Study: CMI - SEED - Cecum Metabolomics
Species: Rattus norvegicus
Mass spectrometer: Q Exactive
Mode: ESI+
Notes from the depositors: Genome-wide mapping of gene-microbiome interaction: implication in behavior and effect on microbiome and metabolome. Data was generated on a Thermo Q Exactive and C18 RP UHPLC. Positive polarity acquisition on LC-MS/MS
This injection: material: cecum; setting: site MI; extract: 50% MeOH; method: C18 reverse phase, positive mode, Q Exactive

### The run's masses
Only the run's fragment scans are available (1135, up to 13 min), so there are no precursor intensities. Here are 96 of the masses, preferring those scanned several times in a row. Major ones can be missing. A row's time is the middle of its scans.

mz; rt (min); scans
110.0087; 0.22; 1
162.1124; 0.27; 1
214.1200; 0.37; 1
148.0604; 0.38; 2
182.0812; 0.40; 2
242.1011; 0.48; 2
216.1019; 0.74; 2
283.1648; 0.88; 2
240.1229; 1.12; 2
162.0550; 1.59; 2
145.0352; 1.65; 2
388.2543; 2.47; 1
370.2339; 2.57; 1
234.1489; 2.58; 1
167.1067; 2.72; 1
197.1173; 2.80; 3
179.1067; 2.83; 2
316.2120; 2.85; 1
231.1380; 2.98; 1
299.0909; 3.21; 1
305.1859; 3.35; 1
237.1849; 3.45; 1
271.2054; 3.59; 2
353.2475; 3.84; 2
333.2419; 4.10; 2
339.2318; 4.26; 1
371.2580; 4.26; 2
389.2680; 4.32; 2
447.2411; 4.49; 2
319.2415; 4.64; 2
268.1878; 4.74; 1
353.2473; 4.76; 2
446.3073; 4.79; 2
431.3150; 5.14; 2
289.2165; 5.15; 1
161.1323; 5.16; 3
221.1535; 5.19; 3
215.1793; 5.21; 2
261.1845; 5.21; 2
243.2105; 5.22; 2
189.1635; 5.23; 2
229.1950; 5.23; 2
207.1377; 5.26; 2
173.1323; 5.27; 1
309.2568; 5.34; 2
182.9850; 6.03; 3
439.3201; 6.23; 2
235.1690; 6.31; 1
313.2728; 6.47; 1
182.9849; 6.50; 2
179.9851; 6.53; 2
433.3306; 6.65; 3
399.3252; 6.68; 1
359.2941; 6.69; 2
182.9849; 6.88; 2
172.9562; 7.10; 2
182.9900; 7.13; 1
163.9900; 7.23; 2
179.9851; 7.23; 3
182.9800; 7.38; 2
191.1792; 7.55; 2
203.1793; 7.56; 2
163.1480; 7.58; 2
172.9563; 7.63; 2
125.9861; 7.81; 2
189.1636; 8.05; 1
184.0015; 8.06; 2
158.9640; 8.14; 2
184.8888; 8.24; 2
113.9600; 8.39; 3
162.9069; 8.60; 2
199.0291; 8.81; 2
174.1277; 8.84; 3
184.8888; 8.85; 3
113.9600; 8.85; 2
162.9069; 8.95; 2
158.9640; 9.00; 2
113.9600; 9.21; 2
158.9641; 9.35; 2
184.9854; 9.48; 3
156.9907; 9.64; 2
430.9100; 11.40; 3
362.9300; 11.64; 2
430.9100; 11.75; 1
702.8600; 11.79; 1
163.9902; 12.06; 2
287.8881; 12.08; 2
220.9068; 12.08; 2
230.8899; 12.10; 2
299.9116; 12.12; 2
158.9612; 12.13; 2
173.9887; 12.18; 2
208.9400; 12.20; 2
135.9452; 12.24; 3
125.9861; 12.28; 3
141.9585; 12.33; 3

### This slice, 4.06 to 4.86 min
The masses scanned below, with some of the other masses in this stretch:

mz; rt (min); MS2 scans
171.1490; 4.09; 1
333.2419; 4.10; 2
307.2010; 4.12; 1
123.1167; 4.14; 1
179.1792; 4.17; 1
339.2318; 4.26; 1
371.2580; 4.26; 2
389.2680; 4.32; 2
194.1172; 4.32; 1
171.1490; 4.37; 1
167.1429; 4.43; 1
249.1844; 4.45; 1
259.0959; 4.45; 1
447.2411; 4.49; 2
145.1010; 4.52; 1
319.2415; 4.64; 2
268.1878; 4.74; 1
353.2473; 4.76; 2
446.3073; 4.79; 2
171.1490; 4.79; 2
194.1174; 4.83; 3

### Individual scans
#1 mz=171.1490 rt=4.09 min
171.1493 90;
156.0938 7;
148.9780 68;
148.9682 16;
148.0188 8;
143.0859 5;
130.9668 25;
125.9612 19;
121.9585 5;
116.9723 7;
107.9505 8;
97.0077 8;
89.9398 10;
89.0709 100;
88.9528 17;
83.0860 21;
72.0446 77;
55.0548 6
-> C9H19N2O+; most likely C9H18N2O as [M+H]+. No structure assigned.
Annotated peaks:
- 55.0548: C4H7+
- 72.0446: C3H6NO+ (C6H13N lost)
- 83.0860: C6H11+ (C3H8N2O lost)
- 89.0709: C3H9N2O+ (C6H10 lost)
- 171.1493: precursor
Possible structures for C9H18N2O [M+H]+ (probability):
- 3-Cyclohexyl-1,1-dimethylurea, CN(C)C(=O)NC1CCCCC1 0.50
- other 0.50

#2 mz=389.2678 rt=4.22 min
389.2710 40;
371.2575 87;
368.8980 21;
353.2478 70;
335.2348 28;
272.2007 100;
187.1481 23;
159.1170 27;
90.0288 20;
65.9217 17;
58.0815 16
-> Ion formula probably C24H37O4+. Likely class: Steroids and steroid derivatives. This scan alone may not settle the call.
Annotated peaks:
- 159.1170: C12H15+
- 187.1481: C14H19+
- 353.2478: C24H33O2+ (2 H2O lost)
- 371.2575: C24H35O3+ (H2O lost)
- 389.2710: precursor
Possible structures for C24H36O4 [M+H]+ (probability):
- 3,12-Diketocholanic acid, CC(CCC(=O)O)C1CCC2C3CCC4CC(=O)CCC4(C)C3CC(=O)C12C 0.22
- other 0.78

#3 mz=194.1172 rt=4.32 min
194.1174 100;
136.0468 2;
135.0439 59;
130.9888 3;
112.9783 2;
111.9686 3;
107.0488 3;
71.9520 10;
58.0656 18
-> C11H16NO2+; most likely C11H16NO2 as [M]+. No structure assigned.
Annotated peaks:
- 58.0656: C3H8N+
- 107.0488: C7H7O+ (C4H9NO lost)
- 135.0439: C8H7O2+ (C3H9N lost)
- 194.1174: precursor
Possible structures for C11H16NO2 [M]+ (probability):
- (4-carboxyphenyl)methyl-trimethylazanium, C[N+](C)(C)Cc1ccc(C(=O)O)cc1 0.48
- (3-carboxyphenyl)methyl-trimethylazanium, C[N+](C)(C)Cc1cccc(C(=O)O)c1 0.03
- other 0.49

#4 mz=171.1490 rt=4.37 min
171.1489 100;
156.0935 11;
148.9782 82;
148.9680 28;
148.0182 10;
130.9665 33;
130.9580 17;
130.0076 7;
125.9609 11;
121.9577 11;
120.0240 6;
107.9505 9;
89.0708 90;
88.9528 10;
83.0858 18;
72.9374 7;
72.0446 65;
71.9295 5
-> C9H19N2O+; most likely C9H18N2O as [M+H]+. No structure assigned.

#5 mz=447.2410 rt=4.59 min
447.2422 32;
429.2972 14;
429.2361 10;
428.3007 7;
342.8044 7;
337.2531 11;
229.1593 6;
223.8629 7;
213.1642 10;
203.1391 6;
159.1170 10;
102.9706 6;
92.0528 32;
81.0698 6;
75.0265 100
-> Small ions: 159.1170 C12H15+, 81.0698 C6H9+. No confident formula. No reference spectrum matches.

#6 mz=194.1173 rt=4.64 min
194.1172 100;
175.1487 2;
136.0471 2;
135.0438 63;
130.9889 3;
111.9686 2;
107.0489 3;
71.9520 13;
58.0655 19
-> Tentatively (4-carboxyphenyl)methyl-trimethylazanium, C[N+](C)(C)Cc1ccc(C(=O)O)cc1 (C11H16NO2, [M]+).
Annotated peaks:
- 58.0655: C3H8N+
- 107.0489: C7H7O+ (C4H9NO lost)
- 135.0438: C8H7O2+ (C3H9N lost)
- 194.1172: precursor
Possible structures for C11H16NO2 [M]+ (probability):
- (4-carboxyphenyl)methyl-trimethylazanium, C[N+](C)(C)Cc1ccc(C(=O)O)cc1 0.56
- (3-carboxyphenyl)methyl-trimethylazanium, C[N+](C)(C)Cc1cccc(C(=O)O)c1 0.06
- other 0.38

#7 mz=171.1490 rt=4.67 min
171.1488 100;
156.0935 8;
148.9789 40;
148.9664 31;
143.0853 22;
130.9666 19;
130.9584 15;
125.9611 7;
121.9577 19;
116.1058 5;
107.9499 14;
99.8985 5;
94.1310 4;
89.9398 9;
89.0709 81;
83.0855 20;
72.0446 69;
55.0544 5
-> C9H19N2O+; most likely C9H18N2O as [M+H]+. No structure assigned.

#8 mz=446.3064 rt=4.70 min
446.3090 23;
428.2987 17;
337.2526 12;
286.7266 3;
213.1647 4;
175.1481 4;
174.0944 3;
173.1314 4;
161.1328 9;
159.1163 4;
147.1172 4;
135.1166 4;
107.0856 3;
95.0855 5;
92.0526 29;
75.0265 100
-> Ion formula probably C27H44NO2S+.
Annotated peaks:
- 75.0265: C3H7S+
- 92.0526: C3H10NS+
- 95.0855: C7H11+
- 135.1166: C10H15+
- 159.1163: C12H15+
- 161.1328: C12H17+
- 213.1647: C16H21+
- 337.2526: C24H33O+
- 428.2987: C27H42NOS+ (H2O lost)
- 446.3090: precursor
Possible structures for C27H45NO3S [M+H-H2O]+ (probability):
- CSCCNC(=O)CCC(C)C1CCC2C3C(=O)CC4CC(O)CCC4(C)C3CCC12C (in silico) 0.14
- other 0.86

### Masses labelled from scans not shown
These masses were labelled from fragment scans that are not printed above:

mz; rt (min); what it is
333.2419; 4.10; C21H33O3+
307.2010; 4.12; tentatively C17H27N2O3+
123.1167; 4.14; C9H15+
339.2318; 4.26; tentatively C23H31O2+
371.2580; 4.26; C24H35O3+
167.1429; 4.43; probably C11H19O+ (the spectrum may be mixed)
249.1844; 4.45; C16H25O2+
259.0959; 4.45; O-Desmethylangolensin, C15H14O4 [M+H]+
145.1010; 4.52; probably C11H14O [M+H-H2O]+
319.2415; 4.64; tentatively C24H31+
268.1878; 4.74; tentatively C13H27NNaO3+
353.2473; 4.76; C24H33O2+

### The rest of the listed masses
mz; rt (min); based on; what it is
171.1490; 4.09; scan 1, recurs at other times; probably C9H18N2O [M+H]+ (perhaps background, or a peak's tail)
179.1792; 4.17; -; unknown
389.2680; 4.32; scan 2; tentatively C24H37O4+
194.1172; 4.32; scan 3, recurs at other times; probably C11H16NO2 [M]+ (perhaps background, or a peak's tail)
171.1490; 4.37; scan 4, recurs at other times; probably C9H18N2O [M+H]+ (perhaps background, or a peak's tail)
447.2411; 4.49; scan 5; unknown
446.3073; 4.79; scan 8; tentatively C27H44NO2S+
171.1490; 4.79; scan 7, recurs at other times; probably C9H18N2O [M+H]+ (perhaps background, or a peak's tail)
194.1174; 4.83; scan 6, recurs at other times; tentatively (4-carboxyphenyl)methyl-trimethylazanium, C11H16NO2 [M]+, usually a lab contaminant (perhaps background, or a peak's tail)